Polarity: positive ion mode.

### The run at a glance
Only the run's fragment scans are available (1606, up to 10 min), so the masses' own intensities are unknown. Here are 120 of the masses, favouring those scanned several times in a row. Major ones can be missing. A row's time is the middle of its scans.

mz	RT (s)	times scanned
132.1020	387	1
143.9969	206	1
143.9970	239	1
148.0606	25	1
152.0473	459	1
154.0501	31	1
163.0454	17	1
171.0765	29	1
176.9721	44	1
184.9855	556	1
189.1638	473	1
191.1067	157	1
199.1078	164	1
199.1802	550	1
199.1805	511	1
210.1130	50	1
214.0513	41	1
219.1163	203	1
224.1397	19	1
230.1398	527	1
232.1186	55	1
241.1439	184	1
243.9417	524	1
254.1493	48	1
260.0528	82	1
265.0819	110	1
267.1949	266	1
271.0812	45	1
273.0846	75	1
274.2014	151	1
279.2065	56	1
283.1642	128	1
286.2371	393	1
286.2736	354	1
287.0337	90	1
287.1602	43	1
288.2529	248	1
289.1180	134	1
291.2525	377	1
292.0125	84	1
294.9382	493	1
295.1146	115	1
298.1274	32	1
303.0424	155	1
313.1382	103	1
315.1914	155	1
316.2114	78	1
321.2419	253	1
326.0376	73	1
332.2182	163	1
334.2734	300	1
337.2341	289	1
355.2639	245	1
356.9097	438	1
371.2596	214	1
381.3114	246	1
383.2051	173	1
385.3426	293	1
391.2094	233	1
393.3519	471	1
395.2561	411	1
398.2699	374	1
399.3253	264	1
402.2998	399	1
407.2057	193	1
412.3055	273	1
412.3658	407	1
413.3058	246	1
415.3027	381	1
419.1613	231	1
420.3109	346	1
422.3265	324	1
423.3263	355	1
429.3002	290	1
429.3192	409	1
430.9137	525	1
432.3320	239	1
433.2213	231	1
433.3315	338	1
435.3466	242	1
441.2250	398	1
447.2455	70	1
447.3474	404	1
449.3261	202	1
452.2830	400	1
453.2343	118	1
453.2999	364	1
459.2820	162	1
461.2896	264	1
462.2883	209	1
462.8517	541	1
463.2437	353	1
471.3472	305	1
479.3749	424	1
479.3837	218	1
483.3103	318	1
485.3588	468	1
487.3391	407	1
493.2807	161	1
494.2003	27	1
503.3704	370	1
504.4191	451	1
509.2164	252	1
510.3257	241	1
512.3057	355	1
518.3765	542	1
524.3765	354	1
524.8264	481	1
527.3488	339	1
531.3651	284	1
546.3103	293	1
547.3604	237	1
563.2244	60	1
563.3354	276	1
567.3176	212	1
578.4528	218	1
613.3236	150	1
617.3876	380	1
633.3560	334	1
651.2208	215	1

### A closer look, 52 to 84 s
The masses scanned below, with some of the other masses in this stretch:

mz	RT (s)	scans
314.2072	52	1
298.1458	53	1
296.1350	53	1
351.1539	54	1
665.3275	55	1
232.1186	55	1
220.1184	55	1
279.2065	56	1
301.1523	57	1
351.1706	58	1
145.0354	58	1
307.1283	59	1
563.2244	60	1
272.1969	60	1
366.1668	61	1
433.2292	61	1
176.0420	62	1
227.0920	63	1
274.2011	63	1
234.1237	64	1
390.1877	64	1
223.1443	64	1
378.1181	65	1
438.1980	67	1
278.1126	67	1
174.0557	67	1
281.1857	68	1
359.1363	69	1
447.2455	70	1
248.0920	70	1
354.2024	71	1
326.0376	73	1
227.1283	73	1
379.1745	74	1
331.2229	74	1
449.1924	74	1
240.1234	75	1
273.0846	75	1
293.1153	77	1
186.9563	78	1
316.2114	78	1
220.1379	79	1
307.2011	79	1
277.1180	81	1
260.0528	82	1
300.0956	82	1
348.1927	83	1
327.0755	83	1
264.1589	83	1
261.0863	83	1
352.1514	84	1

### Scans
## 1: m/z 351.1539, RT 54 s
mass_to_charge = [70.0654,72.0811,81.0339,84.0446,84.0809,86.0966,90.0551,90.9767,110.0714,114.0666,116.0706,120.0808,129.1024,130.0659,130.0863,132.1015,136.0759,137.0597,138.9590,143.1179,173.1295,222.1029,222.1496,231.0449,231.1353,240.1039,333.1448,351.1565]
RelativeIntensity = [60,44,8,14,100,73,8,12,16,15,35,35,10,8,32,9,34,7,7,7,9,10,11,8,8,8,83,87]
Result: Best ion formula, uncertain: C17H23N2O6+. Estimated probability 0.50.
Peak formulas, by exact mass:
- 351.1565: precursor
- 333.1448: C17H21N2O5+ (loss of H2O)
- 231.1353: C10H19N2O4+ (loss of C7H4O2)
- 222.1496: C13H20NO2+ (loss of C4H3NO4)
- 222.1029: C16H14O+•
- 173.1295: C8H17N2O2+ (loss of C9H6O4)
- 143.1179: C7H15N2O+
- 137.0597: C8H9O2+
- 136.0759: C8H10NO+
- 132.1015: C6H14NO2+
- 130.0863: C6H12NO2+
- 130.0659: C9H8N+
- 129.1024: C6H13N2O+
- 120.0808: C8H10N+
- 116.0706: C5H10NO2+
- 90.0551: C3H8NO2+
- 86.0966: C5H12N+
- 84.0809: C5H10N+
- 84.0446: C4H6NO+
- 81.0339: C5H5O+
- 72.0811: C4H10N+
- 70.0654: C4H8N+

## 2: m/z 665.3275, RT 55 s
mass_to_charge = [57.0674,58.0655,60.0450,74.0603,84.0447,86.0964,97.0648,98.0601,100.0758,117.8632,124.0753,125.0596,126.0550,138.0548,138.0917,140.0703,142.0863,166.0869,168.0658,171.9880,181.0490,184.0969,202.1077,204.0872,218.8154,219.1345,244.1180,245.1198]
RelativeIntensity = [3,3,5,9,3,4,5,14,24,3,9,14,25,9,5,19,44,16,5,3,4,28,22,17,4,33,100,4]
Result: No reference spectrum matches. No formula scored well. Small ions: 138.0917 C8H12NO+, 74.0603 C3H8NO+.

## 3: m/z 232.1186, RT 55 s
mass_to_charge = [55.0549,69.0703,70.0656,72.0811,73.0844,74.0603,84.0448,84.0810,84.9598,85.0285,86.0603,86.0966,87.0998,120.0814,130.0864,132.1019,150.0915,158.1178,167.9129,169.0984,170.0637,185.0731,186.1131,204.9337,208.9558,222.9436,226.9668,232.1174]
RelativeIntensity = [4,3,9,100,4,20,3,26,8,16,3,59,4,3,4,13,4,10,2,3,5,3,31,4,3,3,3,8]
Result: C10H18NO5+; most likely C10H17NO5 as [M+H]+. No structure assigned. Estimated probability 0.96. Likely class: Carboxylic acids and derivatives.
Peak formulas, by exact mass:
- 232.1174: precursor
- 186.1131: C9H16NO3+ (loss of CH2O2)
- 158.1178: C8H16NO2+ (loss of C2H2O3)
- 150.0915: C9H12NO+
- 132.1019: C6H14NO2+ (loss of C4H4O3)
- 86.0966: C5H12N+ (loss of C5H6O5)
- 85.0285: C4H5O2+ (loss of C6H13NO3)
- 84.0810: C5H10N+ (loss of C5H8O5)
- 74.0603: C3H8NO+ (loss of C7H10O4)
- 72.0811: C4H10N+ (loss of C6H8O5)
- 70.0656: C4H8N+ (loss of C6H10O5)
- 55.0549: C4H7+ (loss of C6H11NO5)

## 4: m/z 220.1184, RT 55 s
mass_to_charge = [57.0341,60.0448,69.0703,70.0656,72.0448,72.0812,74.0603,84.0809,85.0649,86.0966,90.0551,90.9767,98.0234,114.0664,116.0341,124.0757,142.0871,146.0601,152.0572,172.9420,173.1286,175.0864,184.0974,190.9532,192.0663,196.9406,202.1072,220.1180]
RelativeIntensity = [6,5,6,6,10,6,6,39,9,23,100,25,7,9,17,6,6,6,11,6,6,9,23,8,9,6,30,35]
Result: [M+H]+ of C9H17NO5, probably pantothenic acid, CC(C)(CO)C(O)C(=O)NCCC(=O)O. Estimated probability 0.83. Likely class: Organooxygen compounds.
Peak formulas, by exact mass:
- 220.1180: precursor
- 202.1072: C9H16NO4+ (loss of H2O)
- 184.0974: C9H14NO3+ (loss of 2 H2O)
- 142.0871: C7H12NO2+ (loss of C2H6O3)
- 124.0757: C7H10NO+
- 116.0341: C4H6NO3+ (piece *C(=O)NCCC(=O)O)
- 98.0234: C4H4NO2+
- 90.0551: C3H8NO2+ (loss of C6H10O3)
- 86.0966: C5H12N+ (loss of C4H6O5)
- 85.0649: C5H9O+ (loss of C4H9NO4)
- 84.0809: C5H10N+ (loss of C4H8O5)
- 74.0603: C3H8NO+ (loss of C6H10O4)
- 72.0812: C4H10N+ (loss of C5H8O5)
- 72.0448: C3H6NO+ (loss of C6H12O4)
- 70.0656: C4H8N+ (loss of C5H10O5)
- 69.0703: C5H9+ (loss of C4H9NO5)
- 60.0448: C2H6NO+ (loss of C7H12O4)
- 57.0341: C3H5O+ (loss of C6H13NO4)
Structure candidates for C9H17NO5 [M+H]+, most likely first:
- pantothenic acid, CC(C)(CO)C(O)C(=O)NCCC(=O)O (83%)
- not listed (17%)

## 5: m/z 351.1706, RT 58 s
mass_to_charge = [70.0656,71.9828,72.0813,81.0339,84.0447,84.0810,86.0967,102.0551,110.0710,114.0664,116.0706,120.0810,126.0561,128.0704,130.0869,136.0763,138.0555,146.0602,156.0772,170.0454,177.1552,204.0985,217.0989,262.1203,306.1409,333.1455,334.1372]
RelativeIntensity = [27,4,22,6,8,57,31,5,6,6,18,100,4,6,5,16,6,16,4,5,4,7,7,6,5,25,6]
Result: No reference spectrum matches. No formula scored well. Small ions: 138.0555 C7H8NO2+, 136.0763 C8H10NO+, 120.0810 C8H10N+, 116.0706 C5H10NO2+, 110.0710 C5H8N3+, 102.0551 C4H8NO2+, 86.0967 C5H12N+, 84.0810 C5H10N+, 84.0447 C4H6NO+, 81.0339 C5H5O+, 72.0813 C4H10N+, 70.0656 C4H8N+.

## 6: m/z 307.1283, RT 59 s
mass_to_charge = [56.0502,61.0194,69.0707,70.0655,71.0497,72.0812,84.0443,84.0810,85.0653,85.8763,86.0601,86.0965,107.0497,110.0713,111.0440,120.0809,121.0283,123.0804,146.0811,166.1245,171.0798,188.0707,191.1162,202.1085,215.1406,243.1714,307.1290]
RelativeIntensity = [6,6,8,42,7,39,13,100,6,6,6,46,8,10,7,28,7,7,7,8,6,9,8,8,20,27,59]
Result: Best ion formula, uncertain: C15H19N2O5+. Another ion of the same compound would help confirm this. Estimated probability 0.53.
Peak formulas, by exact mass:
- 307.1290: precursor
- 202.1085: C9H16NO4+ (loss of C6H3NO)
- 188.0707: C11H10NO2+ (loss of C4H9NO3)
- 171.0798: C12H11O+ (loss of C3H8N2O4)
- 146.0811: C6H12NO3+ (loss of C9H7NO2)
- 123.0804: C8H11O+ (loss of C7H8N2O4)
- 121.0283: C7H5O2+ (loss of C8H14N2O3)
- 120.0809: C8H10N+ (loss of C7H9NO5)
- 111.0440: C6H7O2+ (loss of C9H12N2O3)
- 107.0497: C7H7O+
- 86.0965: C5H12N+
- 86.0601: C4H8NO+
- 85.0653: C5H9O+
- 84.0810: C5H10N+
- 84.0443: C4H6NO+
- 72.0812: C4H10N+
- 71.0497: C4H7O+
- 70.0655: C4H8N+
- 69.0707: C5H9+
- 56.0502: C3H6N+

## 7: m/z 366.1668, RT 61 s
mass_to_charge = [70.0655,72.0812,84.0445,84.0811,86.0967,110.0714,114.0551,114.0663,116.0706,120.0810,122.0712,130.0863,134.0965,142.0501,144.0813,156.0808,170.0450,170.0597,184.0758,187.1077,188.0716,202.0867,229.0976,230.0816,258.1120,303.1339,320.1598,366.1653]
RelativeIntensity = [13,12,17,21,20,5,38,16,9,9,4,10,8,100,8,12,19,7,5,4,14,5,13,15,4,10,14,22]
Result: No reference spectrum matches. Tentative formulas, best first: C17H24N3O6+, score 0.65. Top candidate: [M+H]+ of C17H23N3O6. If C17H24N3O6+: fragments: 320.1598 C16H22N3O4+, 303.1339 C16H19N2O4+, 258.1120 C15H16NO3+, 230.0816 C13H12NO3+, 229.0976 C13H13N2O2+, 202.0867 C12H12NO2+, 188.0716 C11H10NO2+, 187.1077 C8H15N2O3+, 184.0758 C12H10NO+, 170.0597 C11H8NO+, 170.0450 C7H8NO4+, 156.0808 C11H10N+, 144.0813 C10H10N+, 142.0501 C6H8NO3+, 134.0965 C9H12N+, 130.0863 C6H12NO2+, 122.0712 C6H8N3+, 120.0810 C8H10N+, 116.0706 C5H10NO2+, 114.0663 C4H8N3O+, 114.0551 C5H8NO2+, 110.0714 C5H8N3+, 86.0967 C5H12N+, 84.0811 C5H10N+, 84.0445 C4H6NO+, 72.0812 C4H10N+, 70.0655 C4H8N+.

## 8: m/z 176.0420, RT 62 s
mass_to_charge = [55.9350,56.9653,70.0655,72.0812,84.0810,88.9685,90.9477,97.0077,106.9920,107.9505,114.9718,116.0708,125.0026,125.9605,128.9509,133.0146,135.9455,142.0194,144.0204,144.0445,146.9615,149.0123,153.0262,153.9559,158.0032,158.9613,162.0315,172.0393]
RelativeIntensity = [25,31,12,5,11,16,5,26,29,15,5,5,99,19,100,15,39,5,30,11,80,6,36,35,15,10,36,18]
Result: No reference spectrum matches. No formula scored well.

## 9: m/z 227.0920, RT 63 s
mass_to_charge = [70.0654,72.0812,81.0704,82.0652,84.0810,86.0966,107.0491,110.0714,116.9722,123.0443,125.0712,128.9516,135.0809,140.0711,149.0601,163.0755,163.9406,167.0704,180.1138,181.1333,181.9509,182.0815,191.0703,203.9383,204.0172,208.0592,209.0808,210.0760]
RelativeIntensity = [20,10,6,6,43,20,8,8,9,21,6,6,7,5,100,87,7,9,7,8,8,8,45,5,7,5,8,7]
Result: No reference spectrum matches. No formula scored well. Neutral losses: 2 H2O to 191.0703, CH2O2 + H2O to 163.0755. Small ions: 135.0809 C9H11O+, 125.0712 C6H9N2O+, 123.0443 C7H7O2+, 84.0810 C5H10N+, 82.0652 C5H8N+, 81.0704 C6H9+, 72.0812 C4H10N+, 70.0654 C4H8N+.

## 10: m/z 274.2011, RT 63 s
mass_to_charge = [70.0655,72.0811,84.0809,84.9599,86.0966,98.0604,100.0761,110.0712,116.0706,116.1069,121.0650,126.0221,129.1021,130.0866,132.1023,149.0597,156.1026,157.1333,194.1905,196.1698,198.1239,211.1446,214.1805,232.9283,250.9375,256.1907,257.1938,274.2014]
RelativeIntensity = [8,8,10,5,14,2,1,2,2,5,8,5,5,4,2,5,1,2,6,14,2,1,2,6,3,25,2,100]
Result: C14H28NO4+; most likely C14H27NO4 as [M+H]+. No structure assigned. Estimated probability 0.90.
Peak formulas, by exact mass:
- 274.2014: precursor
- 256.1907: C14H26NO3+ (loss of H2O)
- 214.1805: C12H24NO2+ (loss of C2H4O2)
- 196.1698: C12H22NO+ (loss of C2H6O3)
- 194.1905: C13H24N+ (loss of CH4O4)
- 156.1026: C8H14NO2+ (loss of C6H14O2)
- 149.0597: C9H9O2+
- 132.1023: C6H14NO2+ (loss of C8H14O2)
- 130.0866: C6H12NO2+ (loss of C8H16O2)
- 121.0650: C8H9O+
- 116.1069: C6H14NO+ (loss of C8H14O3)
- 116.0706: C5H10NO2+ (loss of C9H18O2)
- 100.0761: C5H10NO+ (loss of C9H18O3)
- 98.0604: C5H8NO+ (loss of C9H20O3)
- 86.0966: C5H12N+ (loss of C9H16O4)
- 84.0809: C5H10N+ (loss of C9H18O4)
- 72.0811: C4H10N+
- 70.0655: C4H8N+
Structure candidates for C14H27NO4 [M+H]+, most likely first:
- CC1NC(CCCCCC(O)CC(=O)O)CCC1O (in silico) (15%)
- CCCC(O)CC1CCCC(CC(O)CC(=O)O)N1 (in silico) (4%)
- not listed (81%)

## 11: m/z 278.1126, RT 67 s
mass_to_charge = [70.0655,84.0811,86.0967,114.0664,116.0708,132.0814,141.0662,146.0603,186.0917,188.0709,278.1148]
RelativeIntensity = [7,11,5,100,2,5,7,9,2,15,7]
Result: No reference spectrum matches. Tentative formulas, best first: C13H16N3O4+, score 0.48. Small ions: 86.0967 C5H12N+, 84.0811 C5H10N+, 70.0655 C4H8N+.

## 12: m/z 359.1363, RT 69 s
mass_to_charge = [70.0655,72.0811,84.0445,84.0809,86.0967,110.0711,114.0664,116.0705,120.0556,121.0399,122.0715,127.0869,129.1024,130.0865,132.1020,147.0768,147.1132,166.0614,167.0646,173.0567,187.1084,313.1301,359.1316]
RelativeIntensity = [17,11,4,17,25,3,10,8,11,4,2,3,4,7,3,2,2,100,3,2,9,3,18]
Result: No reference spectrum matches. Tentative formulas, best first: C17H19N4O5+, score 0.20. Small ions: 120.0556 C6H6N3+, 116.0705 C5H10NO2+, 86.0967 C5H12N+, 84.0809 C5H10N+, 72.0811 C4H10N+, 70.0655 C4H8N+.

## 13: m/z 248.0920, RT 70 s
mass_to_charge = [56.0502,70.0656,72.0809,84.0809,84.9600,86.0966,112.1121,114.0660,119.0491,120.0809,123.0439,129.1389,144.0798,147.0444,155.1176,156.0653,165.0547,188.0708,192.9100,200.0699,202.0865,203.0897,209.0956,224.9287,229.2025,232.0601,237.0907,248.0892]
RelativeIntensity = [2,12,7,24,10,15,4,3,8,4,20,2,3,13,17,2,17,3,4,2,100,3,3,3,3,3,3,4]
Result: C13H14NO4+; most likely C13H13NO4 as [M+H]+. No structure assigned. Estimated probability 0.82.
Peak formulas, by exact mass:
- 248.0892: precursor
- 202.0865: C12H12NO2+ (loss of CH2O2)
- 165.0547: C9H9O3+ (loss of C4H5NO)
- 147.0444: C9H7O2+ (loss of C4H7NO2)
- 123.0439: C7H7O2+ (loss of C6H7NO2)
- 120.0809: C8H10N+ (loss of C5H4O4)
- 119.0491: C8H7O+ (loss of C5H7NO3)
- 84.0809: C5H10N+ (loss of C8H4O4)
- 70.0656: C4H8N+ (loss of C9H6O4)
Structure candidates for C13H13NO4 [M+H]+, most likely first:
- 2-(but-2-ynoylamino)-3-(4-hydroxyphenyl)propanoic acid, CC#CC(=O)NC(Cc1ccc(O)cc1)C(=O)O (40%)
- not listed (60%)

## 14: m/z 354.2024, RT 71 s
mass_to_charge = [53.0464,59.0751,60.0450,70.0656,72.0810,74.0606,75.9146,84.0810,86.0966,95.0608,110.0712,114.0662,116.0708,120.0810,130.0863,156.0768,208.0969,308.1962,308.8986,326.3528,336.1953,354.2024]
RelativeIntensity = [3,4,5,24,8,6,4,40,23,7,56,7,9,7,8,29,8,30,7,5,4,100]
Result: C17H28N3O5+; most likely C17H27N3O5 as [M+H]+. No structure assigned. Estimated probability 0.72.
Peak formulas, by exact mass:
- 354.2024: precursor
- 308.1962: C16H26N3O3+ (loss of CH2O2)
- 208.0969: C11H14NO3+ (loss of C6H14N2O2)
- 156.0768: C6H10N3O2+ (loss of C11H18O3)
- 130.0863: C6H12NO2+
- 120.0810: C8H10N+
- 116.0708: C5H10NO2+
- 114.0662: C4H8N3O+
- 110.0712: C5H8N3+
- 95.0608: C5H7N2+
- 86.0966: C5H12N+
- 84.0810: C5H10N+
- 74.0606: C3H8NO+
- 72.0810: C4H10N+
- 70.0656: C4H8N+
- 60.0450: C2H6NO+

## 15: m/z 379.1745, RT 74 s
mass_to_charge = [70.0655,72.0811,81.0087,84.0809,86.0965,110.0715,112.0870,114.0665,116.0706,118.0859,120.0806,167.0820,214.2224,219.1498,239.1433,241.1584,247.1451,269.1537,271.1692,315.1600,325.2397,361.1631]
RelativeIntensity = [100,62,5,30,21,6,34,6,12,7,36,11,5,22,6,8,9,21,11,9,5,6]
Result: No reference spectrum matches. No formula scored well. Small ions: 120.0806 C8H10N+, 118.0859 C5H12NO2+, 116.0706 C5H10NO2+, 86.0965 C5H12N+, 84.0809 C5H10N+, 72.0811 C4H10N+, 70.0655 C4H8N+.

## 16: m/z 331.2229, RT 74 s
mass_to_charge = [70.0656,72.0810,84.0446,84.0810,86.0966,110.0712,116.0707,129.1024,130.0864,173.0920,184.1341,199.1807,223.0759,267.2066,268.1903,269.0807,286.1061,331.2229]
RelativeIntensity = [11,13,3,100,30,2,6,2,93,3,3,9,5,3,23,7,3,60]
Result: Level 3: related to the [M+H]+ ion of Lys-C8:0, CCCCCCCC(=O)NC(CCCCN)C(=O)O, with +C2H2O2 (+58.0055 Da). Ion C16H31N2O5+, neutral C16H30N2O5. The scaffold is a hypothesis.
Peak formulas, by exact mass:
- 331.2229: precursor
- 268.1903: C15H26NO3+ (loss of CH5NO2)
- 184.1341: C10H18NO2+ (loss of C6H13NO3)
- 130.0864: C6H12NO2+
- 129.1024: C6H13N2O+
- 116.0707: C5H10NO2+
- 86.0966: C5H12N+
- 84.0810: C5H10N+
- 84.0446: C4H6NO+
- 72.0810: C4H10N+
- 70.0656: C4H8N+

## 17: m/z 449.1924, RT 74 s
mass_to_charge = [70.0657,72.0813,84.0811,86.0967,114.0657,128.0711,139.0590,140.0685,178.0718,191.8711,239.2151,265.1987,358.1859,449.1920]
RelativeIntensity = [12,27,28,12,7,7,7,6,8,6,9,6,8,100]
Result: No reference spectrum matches. No formula scored well. Small ions: 128.0711 C6H10NO2+, 114.0657 C4H8N3O+, 86.0967 C5H12N+, 84.0811 C5H10N+, 72.0813 C4H10N+, 70.0657 C4H8N+.

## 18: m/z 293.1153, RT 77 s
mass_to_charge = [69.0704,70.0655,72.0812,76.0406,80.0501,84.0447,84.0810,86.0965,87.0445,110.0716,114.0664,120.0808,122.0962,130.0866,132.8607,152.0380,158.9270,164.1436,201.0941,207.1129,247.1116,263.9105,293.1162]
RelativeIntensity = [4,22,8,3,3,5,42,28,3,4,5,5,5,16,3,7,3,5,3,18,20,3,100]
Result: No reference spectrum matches. No formula scored well. Small ions: 164.1436 C11H18N+, 130.0866 C6H12NO2+, 122.0962 C8H12N+, 120.0808 C8H10N+, 87.0445 C4H7O2+, 86.0965 C5H12N+, 84.0810 C5H10N+, 84.0447 C4H6NO+, 80.0501 C5H6N+, 72.0812 C4H10N+, 70.0655 C4H8N+, 69.0704 C5H9+.

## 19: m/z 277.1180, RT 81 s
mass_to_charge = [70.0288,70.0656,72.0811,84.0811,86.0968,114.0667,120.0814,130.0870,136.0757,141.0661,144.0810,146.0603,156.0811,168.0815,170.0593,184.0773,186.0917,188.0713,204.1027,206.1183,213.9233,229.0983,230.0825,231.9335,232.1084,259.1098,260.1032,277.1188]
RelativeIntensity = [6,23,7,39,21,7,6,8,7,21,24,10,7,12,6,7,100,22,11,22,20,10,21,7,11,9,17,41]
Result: C14H17N2O4+; most likely C14H16N2O4 as [M+H]+. No structure assigned. Estimated probability 0.75.
Peak formulas, by exact mass:
- 277.1188: precursor
- 230.0825: C13H12NO3+ (loss of CH5NO)
- 229.0983: C13H13N2O2+ (loss of CH4O2)
- 206.1183: C12H16NO2+ (loss of C2HNO2)
- 204.1027: C12H14NO2+ (loss of C2H3NO2)
- 188.0713: C11H10NO2+ (loss of C3H7NO2)
- 186.0917: C12H12NO+ (loss of C2H5NO3)
- 170.0593: C11H8NO+ (loss of C3H9NO3)
- 168.0815: C12H10N+ (loss of C2H7NO4)
- 156.0811: C11H10N+ (loss of C3H7NO4)
- 146.0603: C9H8NO+ (loss of C5H9NO3)
- 144.0810: C10H10N+ (loss of C4H7NO4)
- 141.0661: C6H9N2O2+ (loss of C8H8O2)
- 136.0757: C8H10NO+ (loss of C6H7NO3)
- 130.0870: C6H12NO2+ (loss of C8H5NO2)
- 120.0814: C8H10N+ (loss of C6H7NO4)
- 86.0968: C5H12N+ (loss of C9H5NO4)
- 84.0811: C5H10N+ (loss of C9H7NO4)
- 72.0811: C4H10N+
- 70.0656: C4H8N+
- 70.0288: C3H4NO+

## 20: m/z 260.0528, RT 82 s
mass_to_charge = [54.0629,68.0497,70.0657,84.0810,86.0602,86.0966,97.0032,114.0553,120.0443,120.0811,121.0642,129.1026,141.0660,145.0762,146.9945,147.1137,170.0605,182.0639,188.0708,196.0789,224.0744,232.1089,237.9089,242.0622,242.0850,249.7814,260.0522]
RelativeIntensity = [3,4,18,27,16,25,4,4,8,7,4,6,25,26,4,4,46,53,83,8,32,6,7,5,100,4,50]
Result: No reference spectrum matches. No formula scored well. Small ions: 141.0660 C6H9N2O2+, 120.0811 C8H10N+, 86.0602 C4H8NO+, 70.0657 C4H8N+.

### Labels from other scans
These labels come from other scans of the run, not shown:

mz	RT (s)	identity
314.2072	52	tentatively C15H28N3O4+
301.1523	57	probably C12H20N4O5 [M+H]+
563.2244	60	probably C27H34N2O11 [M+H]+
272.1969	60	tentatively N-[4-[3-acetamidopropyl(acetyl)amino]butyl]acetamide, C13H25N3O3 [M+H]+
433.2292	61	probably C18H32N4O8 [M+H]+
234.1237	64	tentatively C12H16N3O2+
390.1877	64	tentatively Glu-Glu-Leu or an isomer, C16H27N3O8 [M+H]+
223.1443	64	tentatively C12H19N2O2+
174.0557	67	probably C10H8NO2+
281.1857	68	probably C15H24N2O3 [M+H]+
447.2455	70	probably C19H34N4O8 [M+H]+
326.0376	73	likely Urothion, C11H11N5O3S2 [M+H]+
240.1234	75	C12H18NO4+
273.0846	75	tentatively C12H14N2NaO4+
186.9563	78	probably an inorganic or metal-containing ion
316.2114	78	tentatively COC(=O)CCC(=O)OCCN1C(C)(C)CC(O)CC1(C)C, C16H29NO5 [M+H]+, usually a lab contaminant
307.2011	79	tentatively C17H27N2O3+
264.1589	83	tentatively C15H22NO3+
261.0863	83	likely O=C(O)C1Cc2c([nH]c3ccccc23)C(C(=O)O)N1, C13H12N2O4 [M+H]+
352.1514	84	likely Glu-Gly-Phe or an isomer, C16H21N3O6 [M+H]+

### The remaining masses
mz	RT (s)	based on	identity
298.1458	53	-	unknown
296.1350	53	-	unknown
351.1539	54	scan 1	tentatively C17H23N2O6+
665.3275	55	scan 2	unknown
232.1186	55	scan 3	probably C10H17NO5 [M+H]+
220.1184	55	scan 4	likely pantothenic acid, C9H17NO5 [M+H]+
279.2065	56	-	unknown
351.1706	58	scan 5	unknown
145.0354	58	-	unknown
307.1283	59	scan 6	tentatively C15H19N2O5+
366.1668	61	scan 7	unknown
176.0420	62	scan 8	unknown
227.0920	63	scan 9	unknown
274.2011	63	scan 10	probably C14H27NO4 [M+H]+
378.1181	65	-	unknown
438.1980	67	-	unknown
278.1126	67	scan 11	unknown
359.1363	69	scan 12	unknown
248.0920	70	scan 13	probably C13H13NO4 [M+H]+
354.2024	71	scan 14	probably C17H27N3O5 [M+H]+
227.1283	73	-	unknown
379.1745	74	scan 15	unknown
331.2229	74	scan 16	probably C16H30N2O5 [M+H]+
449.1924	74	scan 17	unknown
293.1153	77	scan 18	unknown
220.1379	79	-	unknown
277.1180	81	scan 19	probably C14H16N2O4 [M+H]+
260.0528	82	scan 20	unknown
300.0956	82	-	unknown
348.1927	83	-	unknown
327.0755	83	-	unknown